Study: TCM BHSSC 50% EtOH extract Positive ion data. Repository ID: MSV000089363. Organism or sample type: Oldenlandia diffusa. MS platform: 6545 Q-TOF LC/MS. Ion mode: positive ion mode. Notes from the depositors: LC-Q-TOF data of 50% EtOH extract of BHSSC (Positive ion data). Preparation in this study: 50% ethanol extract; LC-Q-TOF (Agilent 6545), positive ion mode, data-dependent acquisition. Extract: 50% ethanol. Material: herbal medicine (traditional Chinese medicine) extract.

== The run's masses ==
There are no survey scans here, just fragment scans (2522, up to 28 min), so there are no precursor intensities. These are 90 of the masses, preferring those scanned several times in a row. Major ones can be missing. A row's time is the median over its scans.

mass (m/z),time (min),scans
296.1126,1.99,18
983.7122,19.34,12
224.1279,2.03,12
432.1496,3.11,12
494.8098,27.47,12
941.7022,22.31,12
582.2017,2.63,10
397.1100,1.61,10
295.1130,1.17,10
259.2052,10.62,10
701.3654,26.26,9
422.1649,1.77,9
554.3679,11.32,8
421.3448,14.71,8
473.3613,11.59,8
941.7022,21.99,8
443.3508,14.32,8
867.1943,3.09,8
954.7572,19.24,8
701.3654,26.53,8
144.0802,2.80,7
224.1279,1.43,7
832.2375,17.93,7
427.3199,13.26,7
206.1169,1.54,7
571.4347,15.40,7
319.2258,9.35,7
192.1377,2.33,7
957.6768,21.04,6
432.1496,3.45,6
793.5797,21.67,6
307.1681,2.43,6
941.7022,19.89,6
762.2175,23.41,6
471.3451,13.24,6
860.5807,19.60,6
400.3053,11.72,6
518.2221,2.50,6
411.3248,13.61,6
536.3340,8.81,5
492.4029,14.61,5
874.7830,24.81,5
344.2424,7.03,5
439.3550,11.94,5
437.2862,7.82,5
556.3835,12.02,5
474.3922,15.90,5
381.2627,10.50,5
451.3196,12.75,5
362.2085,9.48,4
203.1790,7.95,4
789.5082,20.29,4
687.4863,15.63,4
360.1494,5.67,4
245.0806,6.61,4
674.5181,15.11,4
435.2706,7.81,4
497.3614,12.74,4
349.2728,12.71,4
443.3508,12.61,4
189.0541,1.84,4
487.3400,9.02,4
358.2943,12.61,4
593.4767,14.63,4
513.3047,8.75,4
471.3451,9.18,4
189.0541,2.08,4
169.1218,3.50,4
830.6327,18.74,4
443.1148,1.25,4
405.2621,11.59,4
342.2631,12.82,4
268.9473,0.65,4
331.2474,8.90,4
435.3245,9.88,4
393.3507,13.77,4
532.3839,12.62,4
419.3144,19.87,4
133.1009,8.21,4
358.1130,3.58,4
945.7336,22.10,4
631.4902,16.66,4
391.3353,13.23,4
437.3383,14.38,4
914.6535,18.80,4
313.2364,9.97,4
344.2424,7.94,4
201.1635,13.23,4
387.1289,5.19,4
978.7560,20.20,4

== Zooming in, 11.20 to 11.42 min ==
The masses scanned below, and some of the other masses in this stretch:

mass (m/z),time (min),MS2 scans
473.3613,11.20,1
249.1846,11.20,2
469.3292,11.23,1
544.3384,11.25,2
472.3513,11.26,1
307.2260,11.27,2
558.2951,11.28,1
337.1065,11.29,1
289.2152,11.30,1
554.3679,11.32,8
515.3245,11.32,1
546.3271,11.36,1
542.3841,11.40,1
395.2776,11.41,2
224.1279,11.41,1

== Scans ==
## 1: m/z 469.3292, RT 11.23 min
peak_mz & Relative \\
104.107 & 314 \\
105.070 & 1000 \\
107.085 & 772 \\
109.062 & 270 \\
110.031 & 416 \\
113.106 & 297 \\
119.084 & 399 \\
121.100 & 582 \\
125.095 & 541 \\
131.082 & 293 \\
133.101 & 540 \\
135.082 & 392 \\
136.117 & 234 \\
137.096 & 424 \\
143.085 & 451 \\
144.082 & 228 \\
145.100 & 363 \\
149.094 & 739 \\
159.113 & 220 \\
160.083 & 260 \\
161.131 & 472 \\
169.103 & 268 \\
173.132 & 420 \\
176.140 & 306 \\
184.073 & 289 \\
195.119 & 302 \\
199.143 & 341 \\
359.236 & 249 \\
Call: Best ion formula, uncertain: C30H45O4+.
Fragment ions:
- 105.070 C8H9+
- 107.085 C8H11+
- 119.084 C9H11+
- 125.095 C8H13O+
- 137.096 C9H13O+
- 143.085 C11H11+
- 145.100 C11H13+
- 161.131 C12H17+
- 173.132 C13H17+

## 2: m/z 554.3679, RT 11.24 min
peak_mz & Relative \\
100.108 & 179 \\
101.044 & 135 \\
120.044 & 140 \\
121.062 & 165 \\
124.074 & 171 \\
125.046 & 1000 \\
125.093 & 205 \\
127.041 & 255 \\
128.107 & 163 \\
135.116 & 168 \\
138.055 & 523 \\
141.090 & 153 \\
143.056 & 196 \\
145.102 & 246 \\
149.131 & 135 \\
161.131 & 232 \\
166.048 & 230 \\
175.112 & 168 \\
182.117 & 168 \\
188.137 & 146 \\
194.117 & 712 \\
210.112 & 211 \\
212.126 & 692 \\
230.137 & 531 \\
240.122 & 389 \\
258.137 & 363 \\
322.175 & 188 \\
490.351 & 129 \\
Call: Mass differences fit CH2O2 + H2O to 490.351. Fragments with one fitting formula: 145.102 C11H13+. Formula: undetermined. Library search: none.

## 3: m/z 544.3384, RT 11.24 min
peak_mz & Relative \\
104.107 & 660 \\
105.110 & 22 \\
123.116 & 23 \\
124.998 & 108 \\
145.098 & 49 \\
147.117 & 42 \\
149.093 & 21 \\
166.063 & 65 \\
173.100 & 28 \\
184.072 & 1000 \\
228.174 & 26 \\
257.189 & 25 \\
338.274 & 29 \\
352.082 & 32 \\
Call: LPC 20:4, C28H50NO7P, [M+H]+; lysophosphatidylcholine by its class-specific fragments. The chain is known only by its carbons and double bonds.
Fragment ions:
- 104.107 C5H14NO+
- 124.998 C2H6O4P+
- 147.117 C11H15+
- 184.072 C5H15NO4P+

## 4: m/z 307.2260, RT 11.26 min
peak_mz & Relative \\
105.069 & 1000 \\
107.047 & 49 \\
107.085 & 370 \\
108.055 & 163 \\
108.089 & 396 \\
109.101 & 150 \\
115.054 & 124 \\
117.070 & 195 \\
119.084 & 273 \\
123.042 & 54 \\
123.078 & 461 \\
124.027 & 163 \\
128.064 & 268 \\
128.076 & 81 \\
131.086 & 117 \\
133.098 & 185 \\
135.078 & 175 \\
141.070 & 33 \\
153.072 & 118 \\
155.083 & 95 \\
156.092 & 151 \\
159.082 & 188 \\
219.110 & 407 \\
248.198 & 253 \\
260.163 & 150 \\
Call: Best ion formula, uncertain: C19H31O3+. Some main peaks are unassigned, so the spectrum may be mixed.

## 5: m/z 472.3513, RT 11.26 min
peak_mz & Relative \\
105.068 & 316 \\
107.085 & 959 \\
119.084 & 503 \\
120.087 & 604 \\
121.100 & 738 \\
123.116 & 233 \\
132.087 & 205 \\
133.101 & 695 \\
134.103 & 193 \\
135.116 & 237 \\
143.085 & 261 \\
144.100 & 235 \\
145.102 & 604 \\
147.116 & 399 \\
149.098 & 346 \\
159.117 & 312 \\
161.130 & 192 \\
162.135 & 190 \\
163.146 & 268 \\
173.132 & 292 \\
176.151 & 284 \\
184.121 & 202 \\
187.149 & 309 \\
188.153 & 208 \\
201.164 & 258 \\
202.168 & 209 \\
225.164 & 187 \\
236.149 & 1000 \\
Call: Ion C30H47O4+, likely [M+H]+ of C30H46O4; structure open. The selected precursor is its M+1 isotope peak.

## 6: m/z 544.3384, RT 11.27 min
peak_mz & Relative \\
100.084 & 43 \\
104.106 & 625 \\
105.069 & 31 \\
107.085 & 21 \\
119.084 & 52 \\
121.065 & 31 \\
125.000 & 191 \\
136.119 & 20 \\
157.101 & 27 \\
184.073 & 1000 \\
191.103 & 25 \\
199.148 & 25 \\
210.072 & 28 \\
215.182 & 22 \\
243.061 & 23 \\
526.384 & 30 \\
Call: LPC 20:4, C28H50NO7P, [M+H]+; lysophosphatidylcholine by its class-specific fragments. Double-bond position and branching are not determined.
Fragment ions:
- 104.106 C5H14NO+
- 119.084 C9H11+
- 125.000 C2H6O4P+
- 184.073 C5H15NO4P+

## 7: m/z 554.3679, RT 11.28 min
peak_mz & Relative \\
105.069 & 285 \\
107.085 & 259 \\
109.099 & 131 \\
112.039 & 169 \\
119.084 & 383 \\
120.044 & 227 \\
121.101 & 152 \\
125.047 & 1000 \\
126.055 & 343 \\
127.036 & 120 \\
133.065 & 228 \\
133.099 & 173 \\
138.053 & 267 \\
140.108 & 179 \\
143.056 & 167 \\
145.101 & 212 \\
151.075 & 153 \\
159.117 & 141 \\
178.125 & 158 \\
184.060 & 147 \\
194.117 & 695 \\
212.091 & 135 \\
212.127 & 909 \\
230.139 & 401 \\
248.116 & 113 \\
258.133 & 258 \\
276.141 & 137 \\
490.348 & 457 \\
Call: Mass differences fit CH2O2 + H2O to 490.348. Fragments with one fitting formula: 159.117 C12H15+, 145.101 C11H13+, 107.085 C8H11+, 105.069 C8H9+. Formula: undetermined. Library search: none.

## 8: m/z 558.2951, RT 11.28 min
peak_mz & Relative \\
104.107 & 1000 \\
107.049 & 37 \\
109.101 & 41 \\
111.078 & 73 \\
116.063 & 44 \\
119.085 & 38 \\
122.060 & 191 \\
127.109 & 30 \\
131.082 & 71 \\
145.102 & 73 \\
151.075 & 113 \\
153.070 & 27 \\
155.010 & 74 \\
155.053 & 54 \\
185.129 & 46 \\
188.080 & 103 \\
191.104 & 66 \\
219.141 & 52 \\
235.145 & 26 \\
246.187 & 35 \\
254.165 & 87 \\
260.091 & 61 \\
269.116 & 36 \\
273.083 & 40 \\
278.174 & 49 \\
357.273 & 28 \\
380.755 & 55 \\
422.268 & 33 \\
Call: Best ion formula, uncertain: C26H50KNO7P+. This ion alone may not settle the call.
Fragment ions:
- 104.107 C5H14NO+
- 109.101 C8H13+
- 122.060 C7H8NO+
- 145.102 C11H13+
- 151.075 C9H11O2+
- 278.174 C16H24NO3+

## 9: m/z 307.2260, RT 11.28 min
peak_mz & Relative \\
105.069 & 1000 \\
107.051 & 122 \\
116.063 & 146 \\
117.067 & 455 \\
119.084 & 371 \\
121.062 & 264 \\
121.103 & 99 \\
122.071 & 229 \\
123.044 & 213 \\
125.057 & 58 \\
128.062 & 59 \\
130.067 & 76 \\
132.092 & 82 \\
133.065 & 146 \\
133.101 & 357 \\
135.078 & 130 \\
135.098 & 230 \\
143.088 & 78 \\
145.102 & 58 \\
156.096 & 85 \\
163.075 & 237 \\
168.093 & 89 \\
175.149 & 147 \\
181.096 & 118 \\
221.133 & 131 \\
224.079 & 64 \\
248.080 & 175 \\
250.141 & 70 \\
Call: Ion C19H31O3+, likely [M+H]+ of C19H30O3; structure open.
Fragment ions:
- 105.069 C8H9+
- 119.084 C9H11+
- 123.044 C7H7O2+
- 133.065 C9H9O+
- 145.102 C11H13+
- 163.075 C10H11O2+
- 175.149 C13H19+
Candidates for C19H30O3 [M+H]+, with the chance of each:
- dihydromonacolin L, CC1CCC2C(C=CC(C)C2CCC2CC(O)CC(=O)O2)C1, p=38%
- Oxandrolone, CC12COC(=O)CC1CCC1C2CCC2(C)C1CCC2(C)O, p=6%
- other, p=56%

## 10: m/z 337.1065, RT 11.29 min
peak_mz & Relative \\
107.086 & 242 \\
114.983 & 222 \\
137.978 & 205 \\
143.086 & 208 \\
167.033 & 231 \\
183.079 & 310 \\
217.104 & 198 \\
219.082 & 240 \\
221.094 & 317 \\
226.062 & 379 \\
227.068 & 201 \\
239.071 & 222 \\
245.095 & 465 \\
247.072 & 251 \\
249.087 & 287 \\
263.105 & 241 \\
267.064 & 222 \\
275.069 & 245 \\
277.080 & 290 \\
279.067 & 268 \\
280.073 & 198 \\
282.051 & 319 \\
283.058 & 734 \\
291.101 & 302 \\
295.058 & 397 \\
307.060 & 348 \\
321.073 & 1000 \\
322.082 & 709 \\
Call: The ion is C20H17O5+.
Fragment ions:
- 107.086 C8H11+
- 143.086 C11H11+
- 167.033 C8H7O4+
- 183.079 C13H11O+
- 221.094 C16H13O+
- 227.068 C14H11O3+
- 239.071 C15H11O3+ loss of C5H6O2
- 245.095 C18H13O+ loss of C2H4O4
- 263.105 C18H15O2+ loss of C2H2O3
- 267.064 C16H11O4+ loss of C4H6O
- 275.069 C18H11O3+ loss of C2H6O2
- 283.058 C16H11O5+ loss of C4H6
- 291.101 C19H15O3+ loss of CH2O2
- 295.058 C17H11O5+ loss of C3H6
- 307.060 C18H11O5+ loss of C2H6
- 321.073 C19H13O5+ loss of CH4
Candidates for C20H16O5 [M+H]+, with the chance of each:
- CC1(C)C=Cc2cc(-c3coc4cc(O)c(O)cc4c3=O)ccc2O1 (in silico), p=9%
- CC1(C)C=Cc2cc(-c3coc4c(O)c(O)ccc4c3=O)ccc2O1 (in silico), p=5%
- C=C(C)C1Cc2cc3c(cc2O1)C(=O)c1cc(O)c(C)c(O)c1C3=O, p=4%
- other, p=82%

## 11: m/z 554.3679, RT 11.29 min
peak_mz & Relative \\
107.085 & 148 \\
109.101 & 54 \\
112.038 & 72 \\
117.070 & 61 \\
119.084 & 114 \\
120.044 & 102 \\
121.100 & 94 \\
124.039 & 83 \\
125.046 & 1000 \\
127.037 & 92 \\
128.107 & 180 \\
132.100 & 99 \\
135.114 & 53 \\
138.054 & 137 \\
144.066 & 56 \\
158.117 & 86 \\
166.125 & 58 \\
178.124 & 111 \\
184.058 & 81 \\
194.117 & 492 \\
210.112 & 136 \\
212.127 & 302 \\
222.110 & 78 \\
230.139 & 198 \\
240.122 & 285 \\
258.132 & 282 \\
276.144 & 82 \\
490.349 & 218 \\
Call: Mass differences fit CH2O2 + H2O to 490.349. Fragments with one fitting formula: 117.070 C9H9+, 109.101 C8H13+, 107.085 C8H11+. Formula: undetermined. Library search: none.

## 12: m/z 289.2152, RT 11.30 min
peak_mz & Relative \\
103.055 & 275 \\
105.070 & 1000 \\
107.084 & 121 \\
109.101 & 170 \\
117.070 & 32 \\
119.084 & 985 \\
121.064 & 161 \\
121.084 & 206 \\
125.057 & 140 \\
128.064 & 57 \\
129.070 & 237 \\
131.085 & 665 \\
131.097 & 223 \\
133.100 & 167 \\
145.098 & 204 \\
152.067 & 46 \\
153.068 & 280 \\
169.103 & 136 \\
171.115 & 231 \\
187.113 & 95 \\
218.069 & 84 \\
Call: The ion is C19H29O2+.
Fragment ions:
- 105.070 C8H9+
- 107.084 C8H11+
- 109.101 C8H13+
- 119.084 C9H11+
- 121.064 C8H9O+
- 129.070 C10H9+
- 131.085 C10H11+
- 171.115 C13H15+

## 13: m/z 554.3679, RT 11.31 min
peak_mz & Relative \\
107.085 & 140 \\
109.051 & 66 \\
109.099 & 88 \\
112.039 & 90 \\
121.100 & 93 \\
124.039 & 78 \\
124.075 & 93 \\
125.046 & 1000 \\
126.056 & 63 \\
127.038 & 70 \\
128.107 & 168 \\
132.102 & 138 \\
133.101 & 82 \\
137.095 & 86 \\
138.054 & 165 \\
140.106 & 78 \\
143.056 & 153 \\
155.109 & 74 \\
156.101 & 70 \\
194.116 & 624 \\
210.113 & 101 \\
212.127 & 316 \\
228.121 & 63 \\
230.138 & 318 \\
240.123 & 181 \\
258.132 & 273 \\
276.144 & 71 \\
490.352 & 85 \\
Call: Best ion formula, uncertain: C30H52NO8+. The call may need more than this one scan.
Fragment ions:
- 107.085 C8H11+
- 112.039 C5H6NO2+
- 124.039 C6H6NO2+
- 124.075 C7H10NO+
- 127.038 C6H7O3+
- 128.107 C7H14NO+
- 132.102 C6H14NO2+
- 137.095 C9H13O+
- 138.054 C7H8NO2+
- 140.106 C8H14NO+
- 156.101 C8H14NO2+
- 194.116 C11H16NO2+
- 210.113 C11H16NO3+
- 212.127 C11H18NO3+
- 228.121 C11H18NO4+
- 230.138 C11H20NO4+
- 240.123 C12H18NO4+
- 258.132 C12H20NO5+
- 276.144 C12H22NO6+
- 490.352 C29H48NO5+ loss of CH2O2 + H2O

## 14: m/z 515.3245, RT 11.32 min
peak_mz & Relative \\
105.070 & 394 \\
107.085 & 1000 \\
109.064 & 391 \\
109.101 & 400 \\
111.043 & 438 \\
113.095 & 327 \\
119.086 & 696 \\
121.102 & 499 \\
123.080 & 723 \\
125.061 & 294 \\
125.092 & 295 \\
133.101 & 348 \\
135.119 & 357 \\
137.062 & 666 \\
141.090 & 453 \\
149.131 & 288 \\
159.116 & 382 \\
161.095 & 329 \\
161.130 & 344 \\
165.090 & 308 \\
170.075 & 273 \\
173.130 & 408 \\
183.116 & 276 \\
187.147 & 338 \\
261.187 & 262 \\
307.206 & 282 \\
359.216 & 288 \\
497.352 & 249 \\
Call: Fragments with one fitting formula: 119.086 C9H11+, 109.101 C8H13+, 105.070 C8H9+. Formula: undetermined. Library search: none.

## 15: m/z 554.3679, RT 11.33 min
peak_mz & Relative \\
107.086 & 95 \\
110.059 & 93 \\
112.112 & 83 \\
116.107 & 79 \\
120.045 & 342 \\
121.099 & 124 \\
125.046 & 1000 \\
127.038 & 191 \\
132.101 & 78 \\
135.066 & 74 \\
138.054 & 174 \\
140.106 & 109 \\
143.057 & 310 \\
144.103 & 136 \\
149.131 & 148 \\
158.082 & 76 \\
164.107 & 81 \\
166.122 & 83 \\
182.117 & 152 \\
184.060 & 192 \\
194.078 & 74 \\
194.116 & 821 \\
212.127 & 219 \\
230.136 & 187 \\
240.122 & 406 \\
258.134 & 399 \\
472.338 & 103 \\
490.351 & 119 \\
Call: Best ion formula, uncertain: C30H52NO8+. The call may need more than this one scan.
Fragment ions:
- 107.086 C8H11+
- 110.059 C6H8NO+
- 112.112 C7H14N+
- 116.107 C6H14NO+
- 120.045 C7H6NO+
- 127.038 C6H7O3+
- 132.101 C6H14NO2+
- 138.054 C7H8NO2+
- 140.106 C8H14NO+
- 144.103 C7H14NO2+
- 149.131 C11H17+
- 158.082 C7H12NO3+
- 164.107 C10H14NO+
- 166.122 C10H16NO+
- 182.117 C10H16NO2+
- 184.060 C8H10NO4+
- 194.116 C11H16NO2+
- 212.127 C11H18NO3+
- 230.136 C11H20NO4+
- 240.122 C12H18NO4+
- 258.134 C12H20NO5+
- 490.351 C29H48NO5+ loss of CH2O2 + H2O

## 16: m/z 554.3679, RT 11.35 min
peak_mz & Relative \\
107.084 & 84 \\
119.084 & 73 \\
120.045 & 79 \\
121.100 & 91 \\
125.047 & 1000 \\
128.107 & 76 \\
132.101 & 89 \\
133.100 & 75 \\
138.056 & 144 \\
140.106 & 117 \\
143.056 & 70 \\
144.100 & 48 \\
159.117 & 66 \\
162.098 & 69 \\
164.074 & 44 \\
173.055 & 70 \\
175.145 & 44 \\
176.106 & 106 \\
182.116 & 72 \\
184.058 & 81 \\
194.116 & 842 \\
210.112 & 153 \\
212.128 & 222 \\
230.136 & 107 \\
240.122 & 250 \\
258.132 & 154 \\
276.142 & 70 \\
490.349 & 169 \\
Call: Mass differences fit CH2O2 + H2O to 490.349. Fragments with one fitting formula: 159.117 C12H15+. Formula: undetermined. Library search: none.

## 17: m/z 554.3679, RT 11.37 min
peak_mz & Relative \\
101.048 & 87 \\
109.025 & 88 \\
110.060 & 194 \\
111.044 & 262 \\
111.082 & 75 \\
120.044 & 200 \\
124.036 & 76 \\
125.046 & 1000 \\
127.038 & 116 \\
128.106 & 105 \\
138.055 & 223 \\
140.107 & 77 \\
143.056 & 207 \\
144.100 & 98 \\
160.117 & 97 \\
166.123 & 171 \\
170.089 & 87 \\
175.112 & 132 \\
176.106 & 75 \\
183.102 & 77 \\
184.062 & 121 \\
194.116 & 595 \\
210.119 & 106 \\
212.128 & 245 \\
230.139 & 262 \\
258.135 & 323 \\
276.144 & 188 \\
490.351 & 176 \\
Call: Mass differences fit CH2O2 + H2O to 490.351. Fragments with one fitting formula: 166.123 C10H16NO+. Formula: undetermined. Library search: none.

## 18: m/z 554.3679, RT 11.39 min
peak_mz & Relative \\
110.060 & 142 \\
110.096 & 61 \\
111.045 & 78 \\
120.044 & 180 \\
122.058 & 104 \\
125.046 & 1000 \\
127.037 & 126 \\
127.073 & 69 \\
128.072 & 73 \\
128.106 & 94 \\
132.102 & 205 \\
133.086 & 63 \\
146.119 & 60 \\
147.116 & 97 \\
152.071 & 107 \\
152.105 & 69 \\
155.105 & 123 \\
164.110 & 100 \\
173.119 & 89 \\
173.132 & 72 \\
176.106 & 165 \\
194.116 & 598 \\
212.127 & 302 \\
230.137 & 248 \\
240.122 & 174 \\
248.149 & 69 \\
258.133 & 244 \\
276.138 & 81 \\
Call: Fragments with one fitting formula: 173.132 C13H17+, 128.072 C6H10NO2+, 110.096 C7H12N+. Formula: undetermined. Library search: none.

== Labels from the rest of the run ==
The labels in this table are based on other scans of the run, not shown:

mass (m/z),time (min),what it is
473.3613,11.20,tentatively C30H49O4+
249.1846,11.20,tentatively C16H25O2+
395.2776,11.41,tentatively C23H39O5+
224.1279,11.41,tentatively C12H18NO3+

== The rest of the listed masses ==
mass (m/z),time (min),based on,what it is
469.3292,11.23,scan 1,tentatively C30H45O4+
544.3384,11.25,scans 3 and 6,"LPC 20:4, C28H50NO7P [M+H]+"
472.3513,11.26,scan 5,perhaps an isotope peak of C30H47O4+
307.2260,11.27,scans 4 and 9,probably C19H30O3 [M+H]+
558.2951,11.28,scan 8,tentatively C26H50KNO7P+
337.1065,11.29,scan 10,C20H17O5+
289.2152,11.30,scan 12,C19H29O2+
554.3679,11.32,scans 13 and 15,tentatively C30H52NO8+
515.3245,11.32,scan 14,unknown
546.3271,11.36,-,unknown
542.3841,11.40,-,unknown